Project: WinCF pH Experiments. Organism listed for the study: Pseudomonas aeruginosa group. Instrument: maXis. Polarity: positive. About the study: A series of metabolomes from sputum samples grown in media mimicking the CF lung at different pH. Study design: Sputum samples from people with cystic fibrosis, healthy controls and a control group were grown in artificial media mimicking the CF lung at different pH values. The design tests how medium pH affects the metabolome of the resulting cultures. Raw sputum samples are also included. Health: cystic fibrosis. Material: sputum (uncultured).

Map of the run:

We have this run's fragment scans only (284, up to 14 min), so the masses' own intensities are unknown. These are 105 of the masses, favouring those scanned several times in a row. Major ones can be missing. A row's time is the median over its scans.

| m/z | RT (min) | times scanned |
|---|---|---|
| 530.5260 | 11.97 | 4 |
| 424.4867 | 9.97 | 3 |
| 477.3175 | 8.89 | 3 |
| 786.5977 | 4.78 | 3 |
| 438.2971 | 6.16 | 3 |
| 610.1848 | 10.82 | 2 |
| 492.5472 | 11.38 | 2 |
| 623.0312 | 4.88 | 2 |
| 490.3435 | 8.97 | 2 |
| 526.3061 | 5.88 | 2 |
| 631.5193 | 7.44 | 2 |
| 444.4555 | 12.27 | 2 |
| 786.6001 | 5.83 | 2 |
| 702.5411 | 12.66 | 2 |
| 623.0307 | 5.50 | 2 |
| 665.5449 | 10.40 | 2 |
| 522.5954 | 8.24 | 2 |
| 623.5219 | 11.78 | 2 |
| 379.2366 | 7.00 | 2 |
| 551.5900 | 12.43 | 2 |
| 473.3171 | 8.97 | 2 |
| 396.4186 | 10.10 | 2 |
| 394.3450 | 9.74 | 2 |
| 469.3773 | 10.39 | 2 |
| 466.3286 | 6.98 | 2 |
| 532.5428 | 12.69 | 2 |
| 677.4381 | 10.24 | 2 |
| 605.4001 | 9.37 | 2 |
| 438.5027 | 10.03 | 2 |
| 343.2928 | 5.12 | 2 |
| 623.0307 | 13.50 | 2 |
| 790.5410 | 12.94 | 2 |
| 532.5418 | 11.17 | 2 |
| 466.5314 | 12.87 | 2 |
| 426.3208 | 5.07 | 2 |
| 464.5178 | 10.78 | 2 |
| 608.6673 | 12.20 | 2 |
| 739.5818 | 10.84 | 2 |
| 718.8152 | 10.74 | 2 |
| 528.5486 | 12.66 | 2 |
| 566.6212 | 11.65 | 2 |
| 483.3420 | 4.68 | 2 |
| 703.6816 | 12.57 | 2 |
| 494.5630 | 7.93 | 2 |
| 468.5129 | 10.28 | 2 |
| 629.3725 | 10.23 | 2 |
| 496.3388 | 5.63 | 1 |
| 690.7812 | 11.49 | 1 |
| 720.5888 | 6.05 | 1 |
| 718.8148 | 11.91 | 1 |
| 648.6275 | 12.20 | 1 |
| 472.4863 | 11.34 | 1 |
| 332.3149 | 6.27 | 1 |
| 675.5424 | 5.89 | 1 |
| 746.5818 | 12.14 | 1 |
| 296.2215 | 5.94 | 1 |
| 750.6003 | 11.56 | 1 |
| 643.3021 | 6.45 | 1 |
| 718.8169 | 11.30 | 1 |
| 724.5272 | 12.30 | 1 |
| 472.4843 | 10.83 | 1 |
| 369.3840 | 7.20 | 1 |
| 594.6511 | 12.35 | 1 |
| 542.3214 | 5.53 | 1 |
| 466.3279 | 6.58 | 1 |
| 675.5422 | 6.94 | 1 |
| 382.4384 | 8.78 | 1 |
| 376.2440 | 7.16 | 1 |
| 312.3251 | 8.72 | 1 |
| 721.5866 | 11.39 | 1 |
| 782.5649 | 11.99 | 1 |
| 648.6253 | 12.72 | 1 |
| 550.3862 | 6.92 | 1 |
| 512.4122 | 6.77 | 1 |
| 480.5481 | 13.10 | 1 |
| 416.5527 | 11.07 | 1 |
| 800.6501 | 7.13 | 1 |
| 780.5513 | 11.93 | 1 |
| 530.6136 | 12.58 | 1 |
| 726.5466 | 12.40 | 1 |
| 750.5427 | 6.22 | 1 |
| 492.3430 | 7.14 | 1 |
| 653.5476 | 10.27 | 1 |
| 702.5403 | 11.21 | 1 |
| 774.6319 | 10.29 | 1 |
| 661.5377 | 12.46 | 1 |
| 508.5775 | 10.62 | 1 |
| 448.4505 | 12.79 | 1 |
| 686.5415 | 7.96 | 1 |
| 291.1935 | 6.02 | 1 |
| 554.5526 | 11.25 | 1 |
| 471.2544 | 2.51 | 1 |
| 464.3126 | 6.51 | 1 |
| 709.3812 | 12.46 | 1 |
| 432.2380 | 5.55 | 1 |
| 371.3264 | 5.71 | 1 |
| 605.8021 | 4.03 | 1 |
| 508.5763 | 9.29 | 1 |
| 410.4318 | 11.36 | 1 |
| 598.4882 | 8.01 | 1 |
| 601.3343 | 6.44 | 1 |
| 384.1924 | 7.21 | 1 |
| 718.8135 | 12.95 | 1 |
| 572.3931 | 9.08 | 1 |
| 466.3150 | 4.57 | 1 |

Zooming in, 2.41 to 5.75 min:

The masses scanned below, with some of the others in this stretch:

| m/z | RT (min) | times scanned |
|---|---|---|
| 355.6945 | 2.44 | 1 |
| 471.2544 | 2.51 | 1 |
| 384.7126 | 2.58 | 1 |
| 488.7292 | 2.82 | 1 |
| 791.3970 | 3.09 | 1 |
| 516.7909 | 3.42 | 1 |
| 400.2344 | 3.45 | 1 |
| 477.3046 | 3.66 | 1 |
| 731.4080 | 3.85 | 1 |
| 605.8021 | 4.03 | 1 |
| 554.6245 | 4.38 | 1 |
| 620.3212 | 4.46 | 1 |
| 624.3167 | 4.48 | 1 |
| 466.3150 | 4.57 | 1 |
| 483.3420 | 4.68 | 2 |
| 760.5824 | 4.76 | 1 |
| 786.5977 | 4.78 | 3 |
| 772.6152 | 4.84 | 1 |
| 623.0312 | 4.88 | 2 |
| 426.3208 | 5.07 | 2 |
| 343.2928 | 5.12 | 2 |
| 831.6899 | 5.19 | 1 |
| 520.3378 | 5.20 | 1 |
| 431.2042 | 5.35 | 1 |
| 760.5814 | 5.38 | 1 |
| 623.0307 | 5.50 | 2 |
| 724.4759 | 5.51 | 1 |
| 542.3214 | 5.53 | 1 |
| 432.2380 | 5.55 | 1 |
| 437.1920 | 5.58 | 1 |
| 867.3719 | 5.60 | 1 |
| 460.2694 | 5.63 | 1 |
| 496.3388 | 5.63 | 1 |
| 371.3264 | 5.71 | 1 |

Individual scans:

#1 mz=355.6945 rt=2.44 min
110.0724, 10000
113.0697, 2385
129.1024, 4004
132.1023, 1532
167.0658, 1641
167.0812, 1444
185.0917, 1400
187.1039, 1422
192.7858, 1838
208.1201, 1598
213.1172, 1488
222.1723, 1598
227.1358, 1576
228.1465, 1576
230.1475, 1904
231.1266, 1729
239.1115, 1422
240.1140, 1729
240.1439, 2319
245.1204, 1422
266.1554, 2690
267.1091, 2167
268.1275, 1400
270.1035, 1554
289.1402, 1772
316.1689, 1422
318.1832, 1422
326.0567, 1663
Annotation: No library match. Formula: undetermined. Fragments with one fitting formula: 132.1023 C6H14NO2+, 129.1024 C6H13N2O+.

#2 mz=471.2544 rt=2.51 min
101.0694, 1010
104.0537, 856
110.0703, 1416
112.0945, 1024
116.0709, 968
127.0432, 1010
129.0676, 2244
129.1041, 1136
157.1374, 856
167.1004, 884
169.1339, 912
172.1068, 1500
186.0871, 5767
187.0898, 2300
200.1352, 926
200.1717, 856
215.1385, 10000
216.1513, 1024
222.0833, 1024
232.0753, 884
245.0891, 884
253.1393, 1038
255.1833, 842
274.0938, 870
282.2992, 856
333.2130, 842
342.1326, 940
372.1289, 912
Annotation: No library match. Formula: undetermined. Fragments with one fitting formula: 169.1339 C9H17N2O+, 116.0709 C5H10NO2+.

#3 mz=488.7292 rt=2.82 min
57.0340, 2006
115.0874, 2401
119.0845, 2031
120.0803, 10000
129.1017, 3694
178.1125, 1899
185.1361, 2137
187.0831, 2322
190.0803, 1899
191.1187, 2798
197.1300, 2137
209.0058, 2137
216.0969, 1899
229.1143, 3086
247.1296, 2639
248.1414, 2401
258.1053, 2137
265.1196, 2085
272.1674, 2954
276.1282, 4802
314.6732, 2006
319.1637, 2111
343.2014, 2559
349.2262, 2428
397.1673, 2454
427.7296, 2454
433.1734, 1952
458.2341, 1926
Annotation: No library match. Formula: undetermined. Fragments with one fitting formula: 120.0803 C8H10N+, 115.0874 C5H11N2O+, 57.0340 C3H5O+. Possible markers: 120.0803 (phenylalanine immonium).

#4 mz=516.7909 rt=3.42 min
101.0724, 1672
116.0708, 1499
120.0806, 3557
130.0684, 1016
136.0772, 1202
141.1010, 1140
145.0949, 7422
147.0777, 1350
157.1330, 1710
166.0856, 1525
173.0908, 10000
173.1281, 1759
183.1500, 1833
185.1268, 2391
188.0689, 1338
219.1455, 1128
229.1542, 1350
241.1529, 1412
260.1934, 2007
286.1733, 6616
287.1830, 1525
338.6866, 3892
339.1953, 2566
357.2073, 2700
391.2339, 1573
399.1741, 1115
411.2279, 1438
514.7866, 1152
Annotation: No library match. Formula: undetermined. Fragments with one fitting formula: 120.0806 C8H10N+, 116.0708 C5H10NO2+. Possible markers: 120.0806 (phenylalanine immonium).

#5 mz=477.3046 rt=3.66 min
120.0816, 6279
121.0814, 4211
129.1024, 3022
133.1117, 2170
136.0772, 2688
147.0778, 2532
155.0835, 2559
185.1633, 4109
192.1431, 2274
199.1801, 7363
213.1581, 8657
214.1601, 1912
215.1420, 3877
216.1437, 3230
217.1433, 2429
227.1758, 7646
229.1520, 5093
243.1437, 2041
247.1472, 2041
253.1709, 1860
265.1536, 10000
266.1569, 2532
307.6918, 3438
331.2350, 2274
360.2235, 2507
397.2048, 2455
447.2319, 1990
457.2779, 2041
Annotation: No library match. Formula: undetermined. Fragments with one fitting formula: 129.1024 C6H13N2O+, 120.0816 C8H10N+. Possible markers: 120.0816 (phenylalanine immonium).

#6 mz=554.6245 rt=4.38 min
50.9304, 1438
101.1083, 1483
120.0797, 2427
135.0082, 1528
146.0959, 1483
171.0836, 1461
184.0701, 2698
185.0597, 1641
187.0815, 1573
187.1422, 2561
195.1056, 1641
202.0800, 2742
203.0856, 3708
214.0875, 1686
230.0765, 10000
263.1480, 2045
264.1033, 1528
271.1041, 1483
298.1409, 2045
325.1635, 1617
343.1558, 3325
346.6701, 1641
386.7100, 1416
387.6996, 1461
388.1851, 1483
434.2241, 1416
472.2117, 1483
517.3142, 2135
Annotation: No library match. Formula: undetermined. Fragments with one fitting formula: 146.0959 C10H12N+, 101.1083 C5H13N2+.

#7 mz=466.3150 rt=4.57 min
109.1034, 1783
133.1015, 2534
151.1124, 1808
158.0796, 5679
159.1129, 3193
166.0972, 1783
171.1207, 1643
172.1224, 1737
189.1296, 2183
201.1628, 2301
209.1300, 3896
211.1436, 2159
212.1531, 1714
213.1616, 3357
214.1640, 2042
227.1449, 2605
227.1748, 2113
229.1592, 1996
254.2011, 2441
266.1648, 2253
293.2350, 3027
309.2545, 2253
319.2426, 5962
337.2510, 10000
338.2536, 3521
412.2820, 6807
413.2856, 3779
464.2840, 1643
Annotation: The ion is C26H44NO6+. This scan alone may not settle the call.

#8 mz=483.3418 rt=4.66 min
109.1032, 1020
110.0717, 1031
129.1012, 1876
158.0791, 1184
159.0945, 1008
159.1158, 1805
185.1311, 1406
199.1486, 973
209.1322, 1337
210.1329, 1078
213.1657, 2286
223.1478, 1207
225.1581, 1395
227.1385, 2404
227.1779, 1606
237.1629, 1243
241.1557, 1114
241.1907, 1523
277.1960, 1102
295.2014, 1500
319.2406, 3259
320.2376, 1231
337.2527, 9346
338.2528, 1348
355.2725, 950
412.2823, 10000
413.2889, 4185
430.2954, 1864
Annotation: glycocholic acid, CC(CCC(=O)NCC(=O)O)C1CCC2C3C(O)CC4CC(O)CCC4(C)C3CC(O)C12C or a close isomer (C26H43NO6, [M+NH4]+). Likely class: Steroids and steroid derivatives.
Candidates for C26H43NO6 [M+NH4]+, with the chance of each:
glycocholic acid, CC(CCC(=O)NCC(=O)O)C1CCC2C3C(O)CC4CC(O)CCC4(C)C3CC(O)C12C: 45%
CC(CCC(=O)NCC(=O)O)C1CCC2C3(O)CCC4CC(O)CCC4(C)C3CC(O)C12C: 11%
CC(CCC(=O)NCC(=O)O)C1CCC2C3CC(O)C4CC(O)CCC4(C)C3CC(O)C12C: 5%
none of these: 39%
Peak formulas, by exact mass:
129.1012: C6H13N2O+
159.1158: C12H15+
185.1311: C14H17+
199.1486: C15H19+
209.1322: C16H17+
210.1329: C8H20NO5+
223.1478: C17H19+
225.1581: C12H21N2O2+
227.1385: C11H19N2O3+
227.1779: C17H23+
237.1629: C18H21+
241.1557: C12H21N2O3+
241.1907: C13H25N2O2+
295.2014: C16H27N2O3+
319.2406: C24H31+
320.2376: C23H30N+
337.2527: C24H33O+
338.2528: C16H36NO6+
355.2725: C23H35N2O+
412.2823: C26H38NO3+
413.2889: C23H41O6+ (loss of C3H6N2)
430.2954: C26H40NO4+ (loss of 2 H2O + NH3)

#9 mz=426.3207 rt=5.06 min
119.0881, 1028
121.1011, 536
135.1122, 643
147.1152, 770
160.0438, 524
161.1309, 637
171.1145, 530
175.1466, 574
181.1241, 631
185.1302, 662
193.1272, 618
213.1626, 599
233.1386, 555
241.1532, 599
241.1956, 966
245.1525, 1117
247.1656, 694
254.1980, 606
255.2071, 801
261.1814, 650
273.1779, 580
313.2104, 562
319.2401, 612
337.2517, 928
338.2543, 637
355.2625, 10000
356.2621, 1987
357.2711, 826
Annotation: [M+NH4]+ of C24H40O5; a weak lead is cholic acid, CC(CCC(=O)O)C1CCC2C3C(O)CC4CC(O)CCC4(C)C3CC(O)C12C or something close to it. Likely class: Steroids and steroid derivatives.
Candidates for C24H40O5 [M+NH4]+, with the chance of each:
cholic acid, CC(CCC(=O)O)C1CCC2C3C(O)CC4CC(O)CCC4(C)C3CC(O)C12C: 32%
Muricholic acid, CC(CCC(=O)O)C1CCC2C3C(O)C(O)C4CC(O)CCC4(C)C3CCC12C: 16%
1,3,12-Trihydroxycholan-24-oic acid, CC(CCC(=O)O)C1CCC2C3CCC4CC(O)CC(O)C4(C)C3CC(O)C12C: 6%
1beta,3alpha,7alpha-Trihydroxy-5beta-cholan-24-oic Acid, CC(CCC(=O)O)C1CCC2C3C(O)CC4CC(O)CC(O)C4(C)C3CCC12C: 5%
avicholic acid, CC(CCC(=O)O)C1C(O)CC2C3C(O)CC4CC(O)CCC4(C)C3CCC21C: 5%
none of these: 36%
Peak formulas, by exact mass:
121.1011: C9H13+
213.1626: C16H21+
233.1386: C11H21O5+
337.2517: C24H33O+
355.2625: C24H35O2+

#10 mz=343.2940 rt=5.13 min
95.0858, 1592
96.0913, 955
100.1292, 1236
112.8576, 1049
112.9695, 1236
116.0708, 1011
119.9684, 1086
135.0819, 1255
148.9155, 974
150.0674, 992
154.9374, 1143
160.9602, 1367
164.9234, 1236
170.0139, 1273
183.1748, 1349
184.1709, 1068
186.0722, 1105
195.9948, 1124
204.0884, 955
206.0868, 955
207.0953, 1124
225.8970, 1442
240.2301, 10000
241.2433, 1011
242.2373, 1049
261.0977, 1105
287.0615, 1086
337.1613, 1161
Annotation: Best ion formula, uncertain: C19H39N2O3+. Much of the strong signal is not assigned to this ion.

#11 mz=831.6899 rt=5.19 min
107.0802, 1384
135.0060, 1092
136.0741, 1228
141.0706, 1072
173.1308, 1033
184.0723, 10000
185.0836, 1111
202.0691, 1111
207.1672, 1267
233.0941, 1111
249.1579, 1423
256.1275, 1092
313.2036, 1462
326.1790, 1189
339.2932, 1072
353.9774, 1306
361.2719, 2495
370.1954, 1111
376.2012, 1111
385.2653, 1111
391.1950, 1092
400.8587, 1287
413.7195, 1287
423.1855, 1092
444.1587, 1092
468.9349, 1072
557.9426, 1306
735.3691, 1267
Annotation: Best ion formula, uncertain: C47H96N2O7P+. This scan alone may not settle the call.

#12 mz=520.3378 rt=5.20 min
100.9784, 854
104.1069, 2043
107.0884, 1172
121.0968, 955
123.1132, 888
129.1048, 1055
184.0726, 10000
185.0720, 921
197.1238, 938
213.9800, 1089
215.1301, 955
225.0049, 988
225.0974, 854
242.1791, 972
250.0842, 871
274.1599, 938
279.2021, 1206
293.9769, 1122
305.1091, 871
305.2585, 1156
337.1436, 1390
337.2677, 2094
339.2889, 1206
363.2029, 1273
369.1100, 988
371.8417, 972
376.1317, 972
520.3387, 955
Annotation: Level 3: LPC 18:2 | C26H50NO7P | [M+H]+.
Peak formulas, by exact mass:
104.1069: C5H14NO+
250.0842: C9H17NO5P+
274.1599: C20H20N+
339.2889: C21H39O3+
520.3387: C26H51NO7P+ (precursor)

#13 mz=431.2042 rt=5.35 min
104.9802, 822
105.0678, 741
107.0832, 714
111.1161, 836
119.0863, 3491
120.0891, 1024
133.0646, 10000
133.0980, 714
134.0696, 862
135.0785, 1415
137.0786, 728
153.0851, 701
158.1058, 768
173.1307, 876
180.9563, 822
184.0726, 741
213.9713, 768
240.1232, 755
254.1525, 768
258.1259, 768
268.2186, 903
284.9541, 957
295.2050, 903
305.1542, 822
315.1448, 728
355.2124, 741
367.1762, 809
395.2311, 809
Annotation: Best ion formula, uncertain: C22H32NaO7+.
Peak formulas, by exact mass:
111.1161: C8H15+
119.0863: C9H11+
133.0646: C9H9O+
135.0785: C7H12NaO+
295.2050: C21H27O+
305.1542: C21H21O2+
315.1448: C15H23O7+
355.2124: C19H31O6+ (loss of C3HNaO)
367.1762: C19H27O7+ (loss of C3H5Na)

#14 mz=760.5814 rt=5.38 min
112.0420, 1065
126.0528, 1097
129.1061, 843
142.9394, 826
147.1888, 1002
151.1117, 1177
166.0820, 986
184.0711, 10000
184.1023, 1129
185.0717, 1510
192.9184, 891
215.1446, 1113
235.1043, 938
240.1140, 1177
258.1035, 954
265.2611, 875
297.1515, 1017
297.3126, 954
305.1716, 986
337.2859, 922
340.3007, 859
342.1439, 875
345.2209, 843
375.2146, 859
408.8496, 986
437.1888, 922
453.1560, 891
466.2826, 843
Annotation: Best ion formula, uncertain: C42H83NO8P+. This scan alone may not settle the call.

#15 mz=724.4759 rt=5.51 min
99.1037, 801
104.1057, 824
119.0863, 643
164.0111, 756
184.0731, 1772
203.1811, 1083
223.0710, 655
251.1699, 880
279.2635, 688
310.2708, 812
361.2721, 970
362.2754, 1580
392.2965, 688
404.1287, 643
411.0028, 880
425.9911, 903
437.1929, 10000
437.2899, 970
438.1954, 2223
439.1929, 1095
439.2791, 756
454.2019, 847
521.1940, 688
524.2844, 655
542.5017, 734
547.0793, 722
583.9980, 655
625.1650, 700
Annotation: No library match. Formula: undetermined. Fragments with one fitting formula: 119.0863 C9H11+.

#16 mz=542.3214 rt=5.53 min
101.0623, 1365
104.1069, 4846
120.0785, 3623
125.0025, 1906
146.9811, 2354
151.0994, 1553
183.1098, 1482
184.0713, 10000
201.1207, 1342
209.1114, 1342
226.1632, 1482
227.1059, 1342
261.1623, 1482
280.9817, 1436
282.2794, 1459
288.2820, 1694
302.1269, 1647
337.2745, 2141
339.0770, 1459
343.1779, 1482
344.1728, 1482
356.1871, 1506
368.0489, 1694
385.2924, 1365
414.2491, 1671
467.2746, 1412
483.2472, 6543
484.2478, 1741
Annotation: Best ion formula, uncertain: C26H50NNaO7P+. This ion alone may not settle the call.
Peak formulas, by exact mass:
104.1069: C5H14NO+
120.0785: C6H11NNa+
146.9811: C2H5NaO4P+
151.0994: C9H13NO+•
227.1059: C15H15O2+
282.2794: C18H36NO+
337.2745: C21H37O3+
483.2472: C23H41NaO7P+ (loss of C3H9N)

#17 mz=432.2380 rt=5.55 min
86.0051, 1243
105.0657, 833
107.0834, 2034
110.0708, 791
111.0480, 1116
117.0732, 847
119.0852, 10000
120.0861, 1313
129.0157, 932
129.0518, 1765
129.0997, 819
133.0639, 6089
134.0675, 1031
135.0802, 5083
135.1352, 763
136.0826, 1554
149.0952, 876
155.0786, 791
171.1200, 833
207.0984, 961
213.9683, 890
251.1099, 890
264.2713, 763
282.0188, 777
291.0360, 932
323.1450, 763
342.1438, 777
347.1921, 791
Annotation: The ion is C24H34NO6+.
Peak formulas, by exact mass:
119.0852: C9H11+
133.0639: C9H9O+
135.0802: C9H11O+
149.0952: C10H13O+

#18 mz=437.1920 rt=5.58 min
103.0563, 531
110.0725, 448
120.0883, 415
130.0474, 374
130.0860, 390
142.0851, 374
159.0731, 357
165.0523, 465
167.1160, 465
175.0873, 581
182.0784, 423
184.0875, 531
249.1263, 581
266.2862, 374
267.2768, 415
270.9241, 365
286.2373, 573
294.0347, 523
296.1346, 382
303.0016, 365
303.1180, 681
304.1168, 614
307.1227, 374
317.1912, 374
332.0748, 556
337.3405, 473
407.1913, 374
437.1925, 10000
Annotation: Best ion formula, uncertain: C24H30NaO6+. This scan alone may not settle the call.

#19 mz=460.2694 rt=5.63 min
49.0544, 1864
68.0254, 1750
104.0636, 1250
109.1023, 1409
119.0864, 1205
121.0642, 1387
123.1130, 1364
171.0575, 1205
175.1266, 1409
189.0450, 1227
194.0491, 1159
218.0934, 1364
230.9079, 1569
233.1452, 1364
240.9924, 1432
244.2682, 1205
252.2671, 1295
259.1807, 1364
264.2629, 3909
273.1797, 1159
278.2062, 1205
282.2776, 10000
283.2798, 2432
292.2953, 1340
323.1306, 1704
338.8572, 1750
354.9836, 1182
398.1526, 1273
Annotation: Best ion formula, uncertain: C26H38NO6+. This scan alone may not settle the call. Much of the strong signal is not assigned to this ion.

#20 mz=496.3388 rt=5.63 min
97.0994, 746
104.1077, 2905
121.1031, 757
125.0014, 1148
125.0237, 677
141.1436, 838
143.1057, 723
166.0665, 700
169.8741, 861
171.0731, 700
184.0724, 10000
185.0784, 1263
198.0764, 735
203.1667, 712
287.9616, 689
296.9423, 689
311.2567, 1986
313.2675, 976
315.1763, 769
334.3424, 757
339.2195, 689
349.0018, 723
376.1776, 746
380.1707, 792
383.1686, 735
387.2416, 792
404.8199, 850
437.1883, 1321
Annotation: Level 3: LPC 16:0 | C24H50NO7P | [M+H]+. Branching and the place of the chain on the backbone are not determined.
Peak formulas, by exact mass:
104.1077: C5H14NO+
125.0237: C6H5O3+
143.1057: C8H15O2+
198.0764: C9H12NO4+
311.2567: C19H35O3+

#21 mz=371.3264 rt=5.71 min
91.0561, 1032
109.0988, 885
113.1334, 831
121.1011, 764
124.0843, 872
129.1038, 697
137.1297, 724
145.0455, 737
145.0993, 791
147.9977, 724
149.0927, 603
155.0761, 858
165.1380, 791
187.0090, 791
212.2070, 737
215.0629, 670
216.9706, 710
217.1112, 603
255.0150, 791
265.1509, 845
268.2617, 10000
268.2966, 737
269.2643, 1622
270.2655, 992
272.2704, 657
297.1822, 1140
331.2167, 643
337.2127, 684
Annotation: Best ion formula, uncertain: C21H43N2O3+.
Peak formulas, by exact mass:
121.1011: C9H13+
149.0927: C5H13N2O3+
165.1380: C10H17N2+
268.2617: C17H34NO+

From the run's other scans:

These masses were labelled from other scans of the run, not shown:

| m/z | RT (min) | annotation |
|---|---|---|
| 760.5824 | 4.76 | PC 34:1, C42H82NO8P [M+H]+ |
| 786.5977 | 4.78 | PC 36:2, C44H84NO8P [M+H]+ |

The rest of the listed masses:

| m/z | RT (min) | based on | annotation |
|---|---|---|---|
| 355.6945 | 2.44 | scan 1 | not assigned |
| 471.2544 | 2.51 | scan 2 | not assigned |
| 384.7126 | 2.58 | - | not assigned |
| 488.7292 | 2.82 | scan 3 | not assigned |
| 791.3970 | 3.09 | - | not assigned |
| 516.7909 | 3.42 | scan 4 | not assigned |
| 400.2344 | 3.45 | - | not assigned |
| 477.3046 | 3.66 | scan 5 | not assigned |
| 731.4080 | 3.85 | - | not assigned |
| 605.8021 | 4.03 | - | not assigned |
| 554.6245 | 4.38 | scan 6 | not assigned |
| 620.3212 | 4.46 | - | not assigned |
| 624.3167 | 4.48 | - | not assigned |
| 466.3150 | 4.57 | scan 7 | probably C26H44NO6+ |
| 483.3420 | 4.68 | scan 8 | glycocholic acid or an isomer, C26H43NO6 [M+NH4]+ |
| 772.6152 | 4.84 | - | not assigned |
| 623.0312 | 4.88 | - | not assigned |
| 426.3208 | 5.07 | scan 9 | tentatively cholic acid or an isomer, C24H40O5 [M+NH4]+ |
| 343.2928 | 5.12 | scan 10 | tentatively C19H39N2O3+ (the spectrum may be mixed) |
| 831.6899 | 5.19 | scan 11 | tentatively C47H96N2O7P+ |
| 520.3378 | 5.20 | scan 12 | LPC 18:2, C26H50NO7P [M+H]+ |
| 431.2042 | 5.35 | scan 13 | tentatively C22H32NaO7+ |
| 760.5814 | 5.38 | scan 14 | tentatively C42H83NO8P+ |
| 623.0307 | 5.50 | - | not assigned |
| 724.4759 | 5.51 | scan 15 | not assigned |
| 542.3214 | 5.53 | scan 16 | tentatively C26H50NNaO7P+ |
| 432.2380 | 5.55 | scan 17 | C24H34NO6+ |
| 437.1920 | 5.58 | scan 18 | tentatively C24H30NaO6+ |
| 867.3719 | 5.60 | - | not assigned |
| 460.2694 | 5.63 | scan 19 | tentatively C26H38NO6+ (the spectrum may be mixed) |
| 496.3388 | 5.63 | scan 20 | LPC 16:0, C24H50NO7P [M+H]+ |
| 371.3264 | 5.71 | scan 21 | tentatively C21H43N2O3+ |